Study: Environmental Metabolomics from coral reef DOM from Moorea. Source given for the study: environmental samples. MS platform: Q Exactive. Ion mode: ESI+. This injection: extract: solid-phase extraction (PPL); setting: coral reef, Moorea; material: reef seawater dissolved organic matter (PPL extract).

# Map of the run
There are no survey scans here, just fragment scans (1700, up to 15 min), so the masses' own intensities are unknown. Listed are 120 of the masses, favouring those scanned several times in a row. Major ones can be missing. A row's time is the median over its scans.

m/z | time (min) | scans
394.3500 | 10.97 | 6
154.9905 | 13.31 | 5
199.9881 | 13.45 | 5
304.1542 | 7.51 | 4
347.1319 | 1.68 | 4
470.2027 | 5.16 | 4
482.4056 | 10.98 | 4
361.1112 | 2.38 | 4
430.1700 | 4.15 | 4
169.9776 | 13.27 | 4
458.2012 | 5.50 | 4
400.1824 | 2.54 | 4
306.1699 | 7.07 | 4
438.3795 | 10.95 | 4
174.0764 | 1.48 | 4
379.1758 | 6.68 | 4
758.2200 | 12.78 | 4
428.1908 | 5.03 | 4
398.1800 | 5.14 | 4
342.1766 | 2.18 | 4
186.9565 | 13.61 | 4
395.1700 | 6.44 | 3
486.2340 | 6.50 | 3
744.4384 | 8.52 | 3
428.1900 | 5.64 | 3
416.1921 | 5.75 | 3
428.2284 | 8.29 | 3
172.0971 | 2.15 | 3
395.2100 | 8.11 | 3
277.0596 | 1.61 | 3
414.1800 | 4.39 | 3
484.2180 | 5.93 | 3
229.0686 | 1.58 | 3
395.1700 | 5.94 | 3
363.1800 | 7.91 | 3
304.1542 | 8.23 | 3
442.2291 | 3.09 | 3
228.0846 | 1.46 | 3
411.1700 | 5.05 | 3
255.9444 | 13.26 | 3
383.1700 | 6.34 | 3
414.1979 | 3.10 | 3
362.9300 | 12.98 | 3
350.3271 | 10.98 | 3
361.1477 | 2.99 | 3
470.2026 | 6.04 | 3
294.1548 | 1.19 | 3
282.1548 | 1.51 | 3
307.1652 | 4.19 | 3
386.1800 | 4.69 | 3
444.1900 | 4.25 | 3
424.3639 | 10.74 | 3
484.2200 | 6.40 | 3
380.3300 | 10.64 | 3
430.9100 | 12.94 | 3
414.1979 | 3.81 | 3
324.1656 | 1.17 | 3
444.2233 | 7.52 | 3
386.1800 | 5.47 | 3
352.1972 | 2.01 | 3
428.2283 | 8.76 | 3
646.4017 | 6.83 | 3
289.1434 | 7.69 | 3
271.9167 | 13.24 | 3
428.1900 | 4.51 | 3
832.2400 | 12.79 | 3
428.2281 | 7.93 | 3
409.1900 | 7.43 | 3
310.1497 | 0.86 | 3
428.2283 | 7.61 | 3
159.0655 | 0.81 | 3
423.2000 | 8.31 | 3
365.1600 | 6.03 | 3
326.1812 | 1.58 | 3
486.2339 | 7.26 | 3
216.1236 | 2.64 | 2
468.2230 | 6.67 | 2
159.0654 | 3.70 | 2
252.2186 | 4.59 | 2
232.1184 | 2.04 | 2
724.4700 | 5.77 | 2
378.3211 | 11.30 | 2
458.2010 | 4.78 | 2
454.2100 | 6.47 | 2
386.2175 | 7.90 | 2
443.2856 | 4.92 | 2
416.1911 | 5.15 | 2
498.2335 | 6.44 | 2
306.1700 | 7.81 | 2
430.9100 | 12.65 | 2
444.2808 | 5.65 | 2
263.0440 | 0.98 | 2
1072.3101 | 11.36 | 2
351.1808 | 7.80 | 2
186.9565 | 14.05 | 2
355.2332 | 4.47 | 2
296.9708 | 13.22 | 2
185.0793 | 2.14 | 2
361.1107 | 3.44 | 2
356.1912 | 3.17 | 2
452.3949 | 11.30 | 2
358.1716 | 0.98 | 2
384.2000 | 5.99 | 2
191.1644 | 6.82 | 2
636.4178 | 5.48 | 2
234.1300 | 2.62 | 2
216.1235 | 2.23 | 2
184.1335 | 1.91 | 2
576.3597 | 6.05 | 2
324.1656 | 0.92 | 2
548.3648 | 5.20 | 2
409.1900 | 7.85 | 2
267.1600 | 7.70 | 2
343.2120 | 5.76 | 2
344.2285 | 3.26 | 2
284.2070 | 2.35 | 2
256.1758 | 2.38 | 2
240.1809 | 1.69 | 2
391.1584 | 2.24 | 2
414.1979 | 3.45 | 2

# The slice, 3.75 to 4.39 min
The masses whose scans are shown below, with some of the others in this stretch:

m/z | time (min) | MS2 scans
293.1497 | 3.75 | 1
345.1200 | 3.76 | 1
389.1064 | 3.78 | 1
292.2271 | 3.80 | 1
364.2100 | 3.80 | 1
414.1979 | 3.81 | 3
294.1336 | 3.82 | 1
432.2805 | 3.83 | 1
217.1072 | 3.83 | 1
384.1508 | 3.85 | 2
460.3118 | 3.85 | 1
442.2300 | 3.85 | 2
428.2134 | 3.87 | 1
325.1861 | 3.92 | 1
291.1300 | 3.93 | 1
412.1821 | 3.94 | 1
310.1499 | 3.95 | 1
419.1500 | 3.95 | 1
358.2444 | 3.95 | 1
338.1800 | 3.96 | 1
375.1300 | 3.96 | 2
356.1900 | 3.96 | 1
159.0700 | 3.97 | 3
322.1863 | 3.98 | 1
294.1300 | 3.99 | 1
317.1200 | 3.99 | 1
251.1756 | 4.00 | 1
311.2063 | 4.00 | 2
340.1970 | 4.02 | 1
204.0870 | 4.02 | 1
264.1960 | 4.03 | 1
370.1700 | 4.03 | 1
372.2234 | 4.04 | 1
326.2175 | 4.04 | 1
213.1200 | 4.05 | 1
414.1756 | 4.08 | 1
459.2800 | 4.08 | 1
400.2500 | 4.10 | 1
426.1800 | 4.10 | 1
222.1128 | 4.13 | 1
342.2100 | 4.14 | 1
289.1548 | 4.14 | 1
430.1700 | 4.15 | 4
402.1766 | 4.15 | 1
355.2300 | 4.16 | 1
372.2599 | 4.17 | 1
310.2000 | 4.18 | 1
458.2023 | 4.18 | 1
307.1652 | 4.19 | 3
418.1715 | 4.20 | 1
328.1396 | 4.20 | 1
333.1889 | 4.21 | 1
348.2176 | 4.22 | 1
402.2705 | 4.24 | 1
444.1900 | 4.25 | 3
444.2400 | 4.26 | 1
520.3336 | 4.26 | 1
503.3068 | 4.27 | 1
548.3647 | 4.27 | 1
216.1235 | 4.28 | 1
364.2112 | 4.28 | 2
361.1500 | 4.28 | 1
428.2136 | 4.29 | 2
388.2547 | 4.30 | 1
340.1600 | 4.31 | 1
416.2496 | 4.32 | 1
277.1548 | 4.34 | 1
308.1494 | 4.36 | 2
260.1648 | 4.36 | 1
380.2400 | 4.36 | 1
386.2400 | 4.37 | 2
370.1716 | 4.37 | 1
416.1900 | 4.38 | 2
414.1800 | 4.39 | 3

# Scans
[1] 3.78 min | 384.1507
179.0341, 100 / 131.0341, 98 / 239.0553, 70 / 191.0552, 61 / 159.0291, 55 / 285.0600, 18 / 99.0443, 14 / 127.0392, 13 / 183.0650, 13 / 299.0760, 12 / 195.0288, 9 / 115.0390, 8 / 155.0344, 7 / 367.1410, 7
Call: Ion C14H26NO11+, likely [M+NH4]+ of C14H22O11; structure open. (p = 0.93).
Peaks:
- 99.0443: C5H7O2+
- 115.0390: C5H7O3+
- 127.0392: C6H7O3+
- 131.0341: C5H7O4+
- 155.0344: C7H7O4+
- 159.0291: C6H7O5+
- 179.0341: C9H7O4+
- 183.0650: C9H11O4+
- 191.0552: C7H11O6+
- 195.0288: C9H7O5+
- 239.0553: C11H11O6+
- 285.0600: C12H13O8+
- 299.0760: C13H15O8+

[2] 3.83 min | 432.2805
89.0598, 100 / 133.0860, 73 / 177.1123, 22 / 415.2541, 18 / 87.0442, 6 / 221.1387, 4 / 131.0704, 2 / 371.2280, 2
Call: [M+NH4]+ of C18H38O10, probably Nonaethylene glycol, OCCOCCOCCOCCOCCOCCOCCOCCOCCO. (p = 0.88). Likely class: Organooxygen compounds.
Chance of each structure for C18H38O10 [M+NH4]+:
- Nonaethylene glycol, OCCOCCOCCOCCOCCOCCOCCOCCOCCO (0.88)
- something else (0.12)
Peaks:
- 87.0442: C4H7O2+
- 89.0598: C4H9O2+ from *CCOCCO
- 133.0860: C6H13O3+ from *CCOCCOCCO
- 177.1123: C8H17O4+ from *CCOCCOCCOCCO
- 415.2541: C18H39O10+ (loss of NH3)

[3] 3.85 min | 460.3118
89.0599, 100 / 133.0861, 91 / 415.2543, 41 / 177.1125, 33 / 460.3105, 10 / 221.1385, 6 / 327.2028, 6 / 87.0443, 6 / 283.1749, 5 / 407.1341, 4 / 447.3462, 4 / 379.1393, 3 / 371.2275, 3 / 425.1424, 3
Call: [M+NH4]+ of C20H42O10; best candidate, uncertain: PEG-10EO, CCOCCOCCOCCOCCOCCOCCOCCOCCOCCO. (p = 0.54). Likely class: Organooxygen compounds.
Chance of each structure for C20H42O10 [M+NH4]+:
- PEG-10EO, CCOCCOCCOCCOCCOCCOCCOCCOCCOCCO (0.54)
- something else (0.46)
Peaks:
- 87.0443: C4H7O2+
- 89.0599: C4H9O2+
- 133.0861: C6H13O3+
- 177.1125: C8H17O4+
- 221.1385: C10H21O5+
- 283.1749: C12H27O7+
- 415.2543: C18H39O10+ (loss of C2H7N)
- 460.3105: C20H46NO10+ precursor

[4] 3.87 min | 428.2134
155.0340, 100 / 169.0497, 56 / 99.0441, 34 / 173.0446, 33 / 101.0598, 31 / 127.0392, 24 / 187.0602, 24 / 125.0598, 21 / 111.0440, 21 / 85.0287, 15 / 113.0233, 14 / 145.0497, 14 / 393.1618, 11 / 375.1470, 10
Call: Ion C17H34NO11+, likely [M+NH4]+ of C17H30O11; structure open. (p = 0.99). Likely class: Organooxygen compounds.
Peaks:
- 85.0287: C4H5O2+
- 99.0441: C5H7O2+
- 101.0598: C5H9O2+
- 111.0440: C6H7O2+
- 113.0233: C5H5O3+
- 125.0598: C7H9O2+
- 127.0392: C6H7O3+
- 145.0497: C6H9O4+
- 155.0340: C7H7O4+
- 169.0497: C8H9O4+
- 173.0446: C7H9O5+
- 187.0602: C8H11O5+

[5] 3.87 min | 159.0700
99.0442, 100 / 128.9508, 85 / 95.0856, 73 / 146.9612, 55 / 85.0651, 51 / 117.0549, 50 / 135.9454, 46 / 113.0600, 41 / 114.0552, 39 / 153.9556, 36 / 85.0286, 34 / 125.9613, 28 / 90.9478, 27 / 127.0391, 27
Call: Reads as inorganic or metal-containing ion. This scan alone may not settle the call. (p = 0.78)

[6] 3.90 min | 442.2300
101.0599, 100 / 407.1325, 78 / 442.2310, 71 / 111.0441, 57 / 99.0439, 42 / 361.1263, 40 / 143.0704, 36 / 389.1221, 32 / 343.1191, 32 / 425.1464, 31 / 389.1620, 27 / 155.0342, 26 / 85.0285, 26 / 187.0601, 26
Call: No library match. Formula: undetermined. Low-mass fragments fit 155.0342 C7H7O4+, 143.0704 C7H11O3+, 111.0441 C6H7O2+, 101.0599 C5H9O2+, 99.0439 C5H7O2+, 85.0285 C4H5O2+.

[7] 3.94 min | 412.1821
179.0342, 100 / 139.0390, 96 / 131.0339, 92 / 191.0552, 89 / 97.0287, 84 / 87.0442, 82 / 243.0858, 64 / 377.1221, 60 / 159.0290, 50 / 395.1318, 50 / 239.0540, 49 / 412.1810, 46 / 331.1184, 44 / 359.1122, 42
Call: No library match. Formula: undetermined. Low-mass fragments fit 159.0290 C6H7O5+, 139.0390 C7H7O3+, 131.0339 C5H7O4+, 97.0287 C5H5O2+, 87.0442 C4H7O2+.

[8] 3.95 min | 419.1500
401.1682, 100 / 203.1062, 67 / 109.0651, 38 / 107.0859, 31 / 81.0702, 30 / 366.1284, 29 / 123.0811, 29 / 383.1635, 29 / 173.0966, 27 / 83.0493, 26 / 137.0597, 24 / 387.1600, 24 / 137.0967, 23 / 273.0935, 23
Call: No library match. Formula: undetermined. Low-mass fragments fit 137.0967 C9H13O+, 109.0651 C7H9O+, 107.0859 C8H11+, 83.0493 C5H7O+, 81.0702 C6H9+.

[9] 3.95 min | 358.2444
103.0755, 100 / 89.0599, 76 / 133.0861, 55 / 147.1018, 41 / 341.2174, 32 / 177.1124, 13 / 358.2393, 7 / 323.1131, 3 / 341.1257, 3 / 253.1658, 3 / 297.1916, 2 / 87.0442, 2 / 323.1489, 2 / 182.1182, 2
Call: [M+NH4]+ of C15H32O8, probably COCCOCCOCCOCCOCCOCCOCCO. (p = 0.76). Likely class: Organooxygen compounds.
Chance of each structure for C15H32O8 [M+NH4]+:
- COCCOCCOCCOCCOCCOCCOCCO (0.76)
- something else (0.24)
Peaks:
- 89.0599: C4H9O2+
- 103.0755: C5H11O2+ from *CCOCCOC
- 133.0861: C6H13O3+
- 147.1018: C7H15O3+ from *CCOCCOCCOC
- 177.1124: C8H17O4+
- 341.2174: C15H33O8+ (loss of NH3)

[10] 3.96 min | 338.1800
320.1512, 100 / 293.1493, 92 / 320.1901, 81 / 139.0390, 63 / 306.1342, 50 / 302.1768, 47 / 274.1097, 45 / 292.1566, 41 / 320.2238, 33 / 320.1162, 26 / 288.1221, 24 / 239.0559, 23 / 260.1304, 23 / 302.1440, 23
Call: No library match. Formula: undetermined. Low-mass fragments fit 139.0390 C7H7O3+.

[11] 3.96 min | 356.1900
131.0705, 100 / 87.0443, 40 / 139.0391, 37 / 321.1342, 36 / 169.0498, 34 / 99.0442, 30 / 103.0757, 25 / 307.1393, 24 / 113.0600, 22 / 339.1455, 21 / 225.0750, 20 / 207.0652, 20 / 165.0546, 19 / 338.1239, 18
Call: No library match. Tentative formulas, best first: C18H30NO4S+ 0.27. Low-mass fragments fit 169.0498 C8H9O4+, 139.0391 C7H7O3+, 131.0705 C6H11O3+, 113.0600 C6H9O2+, 103.0757 C5H11O2+, 99.0442 C5H7O2+, 87.0443 C4H7O2+.

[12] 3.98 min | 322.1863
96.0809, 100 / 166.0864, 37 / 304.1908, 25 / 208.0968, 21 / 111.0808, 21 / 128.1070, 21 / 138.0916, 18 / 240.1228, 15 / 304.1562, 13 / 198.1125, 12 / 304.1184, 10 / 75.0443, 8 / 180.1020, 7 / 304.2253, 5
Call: Ion formula probably C14H28NO7+. Another ion of the same compound would help confirm this. (p = 0.71).
Peaks:
- 75.0443: C3H7O2+
- 96.0809: C6H10N+
- 111.0808: C7H11O+
- 128.1070: C7H14NO+
- 138.0916: C8H12NO+
- 166.0864: C9H12NO2+
- 208.0968: C11H14NO3+
- 240.1228: C12H18NO4+

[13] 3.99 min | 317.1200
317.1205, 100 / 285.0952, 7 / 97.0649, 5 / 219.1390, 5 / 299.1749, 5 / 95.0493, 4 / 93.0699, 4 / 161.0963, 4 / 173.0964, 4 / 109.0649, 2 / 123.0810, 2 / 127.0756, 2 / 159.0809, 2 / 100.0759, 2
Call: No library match. Formula: undetermined. Low-mass fragments fit 127.0756 C7H11O2+, 123.0810 C8H11O+, 109.0649 C7H9O+, 100.0759 C5H10NO+, 97.0649 C6H9O+, 95.0493 C6H7O+, 93.0699 C7H9+.

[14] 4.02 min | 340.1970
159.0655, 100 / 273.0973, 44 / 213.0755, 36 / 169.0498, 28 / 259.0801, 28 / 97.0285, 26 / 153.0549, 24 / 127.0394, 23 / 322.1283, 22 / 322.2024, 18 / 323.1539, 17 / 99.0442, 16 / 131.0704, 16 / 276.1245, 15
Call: [M+NH4]+ of C14H26O8; best candidate, uncertain: 1,4,7,10,13,16,19-heptaoxacyclohenicosan-2-one, O=C1COCCOCCOCCOCCOCCOCCO1. This scan alone may not settle the call. (p = 0.58).
Chance of each structure for C14H26O8 [M+NH4]+:
- 1,4,7,10,13,16,19-heptaoxacyclohenicosan-2-one, O=C1COCCOCCOCCOCCOCCOCCO1 (0.58)
- something else (0.42)
Peaks:
- 97.0285: C5H5O2+
- 99.0442: C5H7O2+
- 127.0394: C6H7O3+
- 131.0704: C6H11O3+
- 153.0549: C8H9O3+
- 159.0655: C7H11O4+
- 169.0498: C8H9O4+

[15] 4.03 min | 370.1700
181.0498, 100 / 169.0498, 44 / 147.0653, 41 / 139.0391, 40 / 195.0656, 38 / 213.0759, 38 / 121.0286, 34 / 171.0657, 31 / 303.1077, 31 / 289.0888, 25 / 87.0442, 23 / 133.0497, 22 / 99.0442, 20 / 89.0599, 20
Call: Ion C14H28NO10+, likely [M+NH4]+ of C14H24O10; structure open. (p = 0.89).
Peaks:
- 87.0442: C4H7O2+
- 89.0599: C4H9O2+
- 99.0442: C5H7O2+
- 121.0286: C7H5O2+
- 133.0497: C5H9O4+
- 139.0391: C7H7O3+
- 147.0653: C6H11O4+
- 169.0498: C8H9O4+
- 171.0657: C8H11O4+
- 181.0498: C9H9O4+
- 195.0656: C10H11O4+
- 303.1077: C13H19O8+

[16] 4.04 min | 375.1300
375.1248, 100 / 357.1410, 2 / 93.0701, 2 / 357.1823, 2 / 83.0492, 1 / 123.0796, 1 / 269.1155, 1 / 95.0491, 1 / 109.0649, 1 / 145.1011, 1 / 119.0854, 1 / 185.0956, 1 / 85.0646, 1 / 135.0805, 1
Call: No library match. Formula: undetermined. Low-mass fragments fit 145.1011 C11H13+, 135.0805 C9H11O+, 119.0854 C9H11+, 109.0649 C7H9O+, 95.0491 C6H7O+, 93.0701 C7H9+, 85.0646 C5H9O+, 83.0492 C5H7O+.

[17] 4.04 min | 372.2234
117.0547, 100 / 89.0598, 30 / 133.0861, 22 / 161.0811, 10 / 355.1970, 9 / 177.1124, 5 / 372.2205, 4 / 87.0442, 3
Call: [M+NH4]+ of C15H30O9, probably COC(=O)COCCOCCOCCOCCOCCOCCO. (p = 0.73). Likely class: Carboxylic acids and derivatives.
Chance of each structure for C15H30O9 [M+NH4]+:
- COC(=O)COCCOCCOCCOCCOCCOCCO (0.73)
- O=C(O)CCOCCOCCOCCOCCOCCOCCO (0.05)
- something else (0.22)
Peaks:
- 89.0598: C4H9O2+ from *CCOCCO
- 117.0547: C5H9O3+
- 133.0861: C6H13O3+ from *CCOCCOCCO
- 161.0811: C7H13O4+
- 177.1124: C8H17O4+ from *CCOCCOCCOCCO
- 355.1970: C15H31O9+ (loss of NH3)
- 372.2205: C15H34NO9+ precursor

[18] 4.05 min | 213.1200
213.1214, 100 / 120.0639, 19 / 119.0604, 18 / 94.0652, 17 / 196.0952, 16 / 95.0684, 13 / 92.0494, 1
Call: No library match. Formula: undetermined.

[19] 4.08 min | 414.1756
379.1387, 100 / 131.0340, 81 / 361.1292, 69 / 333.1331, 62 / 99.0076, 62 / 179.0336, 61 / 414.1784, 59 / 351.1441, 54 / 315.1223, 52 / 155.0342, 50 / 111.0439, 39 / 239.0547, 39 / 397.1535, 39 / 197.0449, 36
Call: Ion formula probably C19H28NO9+. This scan alone may not settle the call. (p = 0.59).
Peaks:
- 99.0076: C4H3O3+
- 111.0439: C6H7O2+
- 131.0340: C5H7O4+
- 155.0342: C7H7O4+
- 179.0336: C9H7O4+
- 197.0449: C9H9O5+
- 239.0547: C11H11O6+
- 315.1223: C18H19O5+
- 333.1331: C18H21O6+
- 351.1441: C18H23O7+ (loss of CH5NO2)
- 361.1292: C19H21O7+ (loss of 2 H2O + NH3)
- 379.1387: C19H23O8+ (loss of H2O + NH3)
- 414.1784: C19H28NO9+ precursor

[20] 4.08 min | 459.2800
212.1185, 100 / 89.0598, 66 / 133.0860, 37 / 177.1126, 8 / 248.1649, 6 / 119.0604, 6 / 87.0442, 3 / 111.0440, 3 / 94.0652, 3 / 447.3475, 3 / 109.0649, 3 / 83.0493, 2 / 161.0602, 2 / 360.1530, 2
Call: The ion is C20H43O11+. (p = 0.98). Likely class: Organooxygen compounds.
Peaks:
- 89.0598: C4H9O2+
- 133.0860: C6H13O3+
- 177.1126: C8H17O4+

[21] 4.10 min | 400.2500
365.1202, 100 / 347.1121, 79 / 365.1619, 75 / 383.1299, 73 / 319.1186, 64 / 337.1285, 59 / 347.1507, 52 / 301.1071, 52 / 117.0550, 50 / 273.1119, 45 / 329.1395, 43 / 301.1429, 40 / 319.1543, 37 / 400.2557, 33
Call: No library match. Formula: undetermined. Low-mass fragments fit 117.0550 C5H9O3+.

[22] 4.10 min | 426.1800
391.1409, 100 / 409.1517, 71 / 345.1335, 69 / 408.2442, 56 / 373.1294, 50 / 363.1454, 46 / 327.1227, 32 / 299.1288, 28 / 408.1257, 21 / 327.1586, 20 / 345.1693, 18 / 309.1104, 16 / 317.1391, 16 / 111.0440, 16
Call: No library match. Formula: undetermined. Low-mass fragments fit 111.0440 C6H7O2+.

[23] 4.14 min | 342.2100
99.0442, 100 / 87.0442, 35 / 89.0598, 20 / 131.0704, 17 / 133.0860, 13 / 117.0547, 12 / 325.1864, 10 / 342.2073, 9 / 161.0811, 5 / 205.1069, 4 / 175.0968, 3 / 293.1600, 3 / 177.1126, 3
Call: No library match. Formula: undetermined. Low-mass fragments fit 133.0860 C6H13O3+, 131.0704 C6H11O3+, 117.0547 C5H9O3+, 99.0442 C5H7O2+, 89.0598 C4H9O2+, 87.0442 C4H7O2+.

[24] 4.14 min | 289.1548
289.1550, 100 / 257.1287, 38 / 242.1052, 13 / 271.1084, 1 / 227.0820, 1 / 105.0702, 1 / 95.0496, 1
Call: Ion formula probably C16H21N2O3+. Another ion of the same compound would help confirm this. (p = 0.73).
Peaks:
- 242.1052: C14H14N2O2+•
- 257.1287: C15H17N2O2+ (loss of CH4O)
- 289.1550: C16H21N2O3+ precursor

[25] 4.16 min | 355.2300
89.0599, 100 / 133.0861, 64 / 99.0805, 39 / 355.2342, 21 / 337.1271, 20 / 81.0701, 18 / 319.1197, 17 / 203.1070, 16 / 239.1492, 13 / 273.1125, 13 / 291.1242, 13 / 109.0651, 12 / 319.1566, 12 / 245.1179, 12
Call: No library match. Formula: undetermined. Low-mass fragments fit 133.0861 C6H13O3+, 109.0651 C7H9O+, 99.0805 C6H11O+, 89.0599 C4H9O2+, 81.0701 C6H9+.

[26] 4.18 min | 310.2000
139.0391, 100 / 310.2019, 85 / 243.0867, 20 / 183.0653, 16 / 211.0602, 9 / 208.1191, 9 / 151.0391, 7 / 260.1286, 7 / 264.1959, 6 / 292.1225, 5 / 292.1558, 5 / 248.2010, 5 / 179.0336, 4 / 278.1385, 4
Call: Ion formula probably C17H28NO4+. (p = 0.79).
Peaks:
- 139.0391: C7H7O3+
- 151.0391: C8H7O3+
- 183.0653: C9H11O4+
- 248.2010: C16H26NO+ (loss of CH2O3)
- 264.1959: C16H26NO2+ (loss of CH2O2)
- 310.2019: C17H28NO4+ precursor

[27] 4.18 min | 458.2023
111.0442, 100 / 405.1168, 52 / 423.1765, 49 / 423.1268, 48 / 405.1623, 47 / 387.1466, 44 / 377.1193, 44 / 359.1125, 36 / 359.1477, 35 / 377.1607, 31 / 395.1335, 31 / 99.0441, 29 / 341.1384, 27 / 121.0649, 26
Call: Ion formula probably C21H32NO10+. (p = 0.70).
Peaks:
- 99.0441: C5H7O2+
- 111.0442: C6H7O2+
- 121.0649: C8H9O+
- 341.1384: C20H21O5+
- 359.1125: C19H19O7+
- 377.1607: C20H25O7+
- 395.1335: C19H23O9+
- 405.1623: C17H27NO10+•

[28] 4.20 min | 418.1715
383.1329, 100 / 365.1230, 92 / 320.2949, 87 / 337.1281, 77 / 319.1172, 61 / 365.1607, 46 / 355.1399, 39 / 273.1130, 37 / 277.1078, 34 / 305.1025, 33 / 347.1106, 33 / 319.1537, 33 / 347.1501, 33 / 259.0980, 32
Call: Ion C18H28NO10+, likely [M+NH4]+ of C18H24O10; structure open. (p = 0.92).
Peaks:
- 273.1130: C16H17O4+
- 277.1078: C15H17O5+
- 305.1025: C16H17O6+
- 319.1172: C17H19O6+
- 337.1281: C17H21O7+
- 355.1399: C17H23O8+ (loss of CH5NO2)
- 365.1230: C18H21O8+ (loss of 2 H2O + NH3)

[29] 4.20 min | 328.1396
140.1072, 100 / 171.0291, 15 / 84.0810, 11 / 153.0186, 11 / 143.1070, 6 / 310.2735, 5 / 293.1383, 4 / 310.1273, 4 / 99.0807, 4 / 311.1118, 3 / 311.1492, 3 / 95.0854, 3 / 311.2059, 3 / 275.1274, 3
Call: The ion is C15H22NO7+. (p = 0.99).
Peaks:
- 84.0810: C5H10N+
- 140.1072: C8H14NO+
- 143.1070: C8H15O2+
- 153.0186: C7H5O4+
- 171.0291: C7H7O5+

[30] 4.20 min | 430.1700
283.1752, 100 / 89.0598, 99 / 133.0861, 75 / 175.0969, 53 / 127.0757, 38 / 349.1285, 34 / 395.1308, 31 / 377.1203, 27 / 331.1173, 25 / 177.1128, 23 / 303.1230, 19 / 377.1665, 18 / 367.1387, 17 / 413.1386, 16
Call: Ion C19H28NO10+, likely [M+NH4]+ of C19H24O10; structure open. (p = 0.96).
Peaks:
- 89.0598: C4H9O2+
- 127.0757: C7H11O2+
- 133.0861: C6H13O3+
- 175.0969: C8H15O4+
- 177.1128: C8H17O4+
- 303.1230: C17H19O5+
- 331.1173: C18H19O6+
- 349.1285: C18H21O7+
- 367.1387: C18H23O8+ (loss of CH5NO2)

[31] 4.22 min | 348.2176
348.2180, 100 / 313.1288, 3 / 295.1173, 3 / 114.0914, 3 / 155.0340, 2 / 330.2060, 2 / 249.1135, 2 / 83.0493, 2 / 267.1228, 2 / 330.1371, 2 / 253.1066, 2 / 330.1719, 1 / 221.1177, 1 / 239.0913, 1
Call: Ion formula probably C20H30NO4+. (p = 0.57).
Peaks:
- 83.0493: C5H7O+
- 114.0914: C6H12NO+
- 155.0340: C7H7O4+
- 221.1177: C13H17O3+
- 330.2060: C20H28NO3+ (loss of H2O)
- 348.2180: C20H30NO4+ precursor

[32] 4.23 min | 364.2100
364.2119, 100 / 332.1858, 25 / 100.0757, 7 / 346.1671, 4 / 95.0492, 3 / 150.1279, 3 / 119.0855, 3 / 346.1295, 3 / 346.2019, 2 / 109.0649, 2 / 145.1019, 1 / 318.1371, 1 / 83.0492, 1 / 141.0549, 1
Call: Ion formula probably C20H30NO5+. (p = 0.75).
Peaks:
- 83.0492: C5H7O+
- 95.0492: C6H7O+
- 100.0757: C5H10NO+
- 109.0649: C7H9O+
- 119.0855: C9H11+
- 141.0549: C7H9O3+
- 145.1019: C11H13+
- 150.1279: C10H16N+
- 332.1858: C19H26NO4+ (loss of CH4O)
- 346.2019: C20H28NO4+ (loss of H2O)
- 364.2119: C20H30NO5+ precursor

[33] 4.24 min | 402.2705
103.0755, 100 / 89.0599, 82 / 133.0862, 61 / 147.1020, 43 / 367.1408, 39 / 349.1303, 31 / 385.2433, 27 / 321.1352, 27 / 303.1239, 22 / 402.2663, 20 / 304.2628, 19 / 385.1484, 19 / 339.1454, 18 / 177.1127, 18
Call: Tentatively COCCOCCOCCOCCOCCOCCOCCOCCO or a related isomer (C17H36O9, [M+NH4]+). (p = 0.52).
Chance of each structure for C17H36O9 [M+NH4]+:
- COCCOCCOCCOCCOCCOCCOCCOCCO (0.35)
- something else (0.65)
Peaks:
- 89.0599: C4H9O2+
- 103.0755: C5H11O2+
- 133.0862: C6H13O3+
- 147.1020: C7H15O3+
- 177.1127: C8H17O4+
- 385.2433: C17H37O9+ (loss of NH3)
- 402.2663: C17H40NO9+ precursor

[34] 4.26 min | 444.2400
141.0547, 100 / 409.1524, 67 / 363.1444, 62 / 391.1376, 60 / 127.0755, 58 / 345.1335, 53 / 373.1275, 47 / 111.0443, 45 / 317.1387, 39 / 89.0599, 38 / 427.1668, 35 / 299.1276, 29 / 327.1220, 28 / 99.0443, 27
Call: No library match. Formula: undetermined. Low-mass fragments fit 141.0547 C7H9O3+, 127.0755 C7H11O2+, 111.0443 C6H7O2+, 99.0443 C5H7O2+, 89.0599 C4H9O2+.

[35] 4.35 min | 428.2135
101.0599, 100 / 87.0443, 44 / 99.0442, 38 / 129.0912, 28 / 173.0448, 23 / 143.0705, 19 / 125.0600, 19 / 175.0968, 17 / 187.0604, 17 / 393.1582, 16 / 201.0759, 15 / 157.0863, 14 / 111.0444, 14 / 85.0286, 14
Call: Ion C17H34NO11+, likely [M+NH4]+ of C17H30O11; structure open. (p = 0.91).
Peaks:
- 85.0286: C4H5O2+
- 87.0443: C4H7O2+
- 99.0442: C5H7O2+
- 101.0599: C5H9O2+
- 111.0444: C6H7O2+
- 125.0600: C7H9O2+
- 129.0912: C7H13O2+
- 143.0705: C7H11O3+
- 157.0863: C8H13O3+
- 173.0448: C7H9O5+
- 175.0968: C8H15O4+
- 187.0604: C8H11O5+
- 201.0759: C9H13O5+

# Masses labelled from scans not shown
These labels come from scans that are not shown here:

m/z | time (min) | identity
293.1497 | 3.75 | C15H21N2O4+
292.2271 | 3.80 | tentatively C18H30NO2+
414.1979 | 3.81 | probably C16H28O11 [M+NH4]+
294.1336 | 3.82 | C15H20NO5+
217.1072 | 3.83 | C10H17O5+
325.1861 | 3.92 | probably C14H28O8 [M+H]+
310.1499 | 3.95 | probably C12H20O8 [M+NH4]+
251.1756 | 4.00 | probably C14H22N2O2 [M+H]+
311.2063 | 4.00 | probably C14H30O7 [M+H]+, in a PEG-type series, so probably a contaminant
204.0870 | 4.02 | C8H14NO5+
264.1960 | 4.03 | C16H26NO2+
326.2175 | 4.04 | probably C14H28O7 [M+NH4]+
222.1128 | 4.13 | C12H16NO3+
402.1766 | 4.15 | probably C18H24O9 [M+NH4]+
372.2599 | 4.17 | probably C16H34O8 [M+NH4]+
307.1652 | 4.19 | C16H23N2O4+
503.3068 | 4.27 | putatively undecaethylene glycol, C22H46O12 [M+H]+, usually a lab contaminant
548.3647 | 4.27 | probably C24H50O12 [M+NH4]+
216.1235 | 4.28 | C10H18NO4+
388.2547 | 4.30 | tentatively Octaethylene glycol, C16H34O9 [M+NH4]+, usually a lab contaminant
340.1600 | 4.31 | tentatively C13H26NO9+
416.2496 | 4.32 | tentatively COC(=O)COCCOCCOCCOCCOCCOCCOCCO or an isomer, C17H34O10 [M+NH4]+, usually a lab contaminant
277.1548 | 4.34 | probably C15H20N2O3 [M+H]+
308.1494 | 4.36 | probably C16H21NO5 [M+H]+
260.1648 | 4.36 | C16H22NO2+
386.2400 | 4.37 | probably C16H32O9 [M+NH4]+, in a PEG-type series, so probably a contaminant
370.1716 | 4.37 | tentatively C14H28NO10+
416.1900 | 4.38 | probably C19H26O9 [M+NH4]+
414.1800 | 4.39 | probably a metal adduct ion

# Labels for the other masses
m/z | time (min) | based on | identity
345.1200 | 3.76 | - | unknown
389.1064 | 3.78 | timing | probably [M+Na]+ of the molecule that gives 384.1508 (C14H22O11)
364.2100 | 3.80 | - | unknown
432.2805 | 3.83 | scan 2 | likely Nonaethylene glycol, C18H38O10 [M+NH4]+, usually a lab contaminant
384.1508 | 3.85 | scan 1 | probably C14H22O11 [M+NH4]+
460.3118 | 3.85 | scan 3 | tentatively PEG-10EO, C20H42O10 [M+NH4]+, usually a lab contaminant
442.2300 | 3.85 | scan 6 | unknown
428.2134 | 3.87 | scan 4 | probably C17H30O11 [M+NH4]+
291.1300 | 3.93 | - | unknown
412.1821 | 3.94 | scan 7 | unknown
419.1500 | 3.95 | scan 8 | unknown
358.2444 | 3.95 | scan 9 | likely COCCOCCOCCOCCOCCOCCOCCO, C15H32O8 [M+NH4]+, usually a lab contaminant
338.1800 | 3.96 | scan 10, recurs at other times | unknown (perhaps background, or a peak's tail)
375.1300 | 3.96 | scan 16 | unknown
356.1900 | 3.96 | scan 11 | unknown
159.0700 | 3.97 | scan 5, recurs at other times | probably an inorganic or metal-containing ion (perhaps background, or a peak's tail)
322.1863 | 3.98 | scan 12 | tentatively C14H28NO7+
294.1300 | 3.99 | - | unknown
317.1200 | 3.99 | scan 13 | unknown
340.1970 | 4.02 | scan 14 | tentatively 1,4,7,10,13,16,19-heptaoxacyclohenicosan-2-one, C14H26O8 [M+NH4]+, usually a lab contaminant
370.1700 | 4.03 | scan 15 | probably C14H24O10 [M+NH4]+
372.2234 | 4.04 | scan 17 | likely COC(=O)COCCOCCOCCOCCOCCOCCO, C15H30O9 [M+NH4]+, usually a lab contaminant
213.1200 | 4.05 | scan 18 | unknown
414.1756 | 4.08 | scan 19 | tentatively C19H28NO9+
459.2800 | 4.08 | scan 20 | C20H43O11+, in a PEG-type series, so probably a contaminant
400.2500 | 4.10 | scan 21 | unknown
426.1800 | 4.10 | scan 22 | unknown
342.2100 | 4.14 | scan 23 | unknown
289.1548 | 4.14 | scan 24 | tentatively C16H21N2O3+
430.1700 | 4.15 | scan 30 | probably C19H24O10 [M+NH4]+
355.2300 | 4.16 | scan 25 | unknown
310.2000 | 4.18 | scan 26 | tentatively C17H28NO4+
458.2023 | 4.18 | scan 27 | tentatively C21H32NO10+
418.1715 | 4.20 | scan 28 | probably C18H24O10 [M+NH4]+
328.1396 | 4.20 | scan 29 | C15H22NO7+
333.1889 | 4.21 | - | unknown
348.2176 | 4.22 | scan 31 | tentatively C20H30NO4+
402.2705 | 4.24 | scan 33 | tentatively COCCOCCOCCOCCOCCOCCOCCOCCO or an isomer, C17H36O9 [M+NH4]+, usually a lab contaminant
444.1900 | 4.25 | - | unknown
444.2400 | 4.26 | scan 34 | unknown
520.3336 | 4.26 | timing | probably [M+NH4]+ of the molecule that gives 503.3068 (putatively undecaethylene glycol), usually a lab contaminant
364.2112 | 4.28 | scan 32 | tentatively C20H30NO5+
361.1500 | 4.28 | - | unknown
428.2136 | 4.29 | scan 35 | probably C17H30O11 [M+NH4]+
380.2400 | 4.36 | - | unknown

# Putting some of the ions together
- At 3.85 min, 2 masses probably come from one molecule, C14H22O11: 384.1508 [M+NH4]+ and 389.1064 [M+Na]+.
- At 4.27 min, 2 masses probably come from one molecule, putatively undecaethylene glycol (C22H46O12), usually a lab contaminant: 503.3068 [M+H]+ and 520.3336 [M+NH4]+.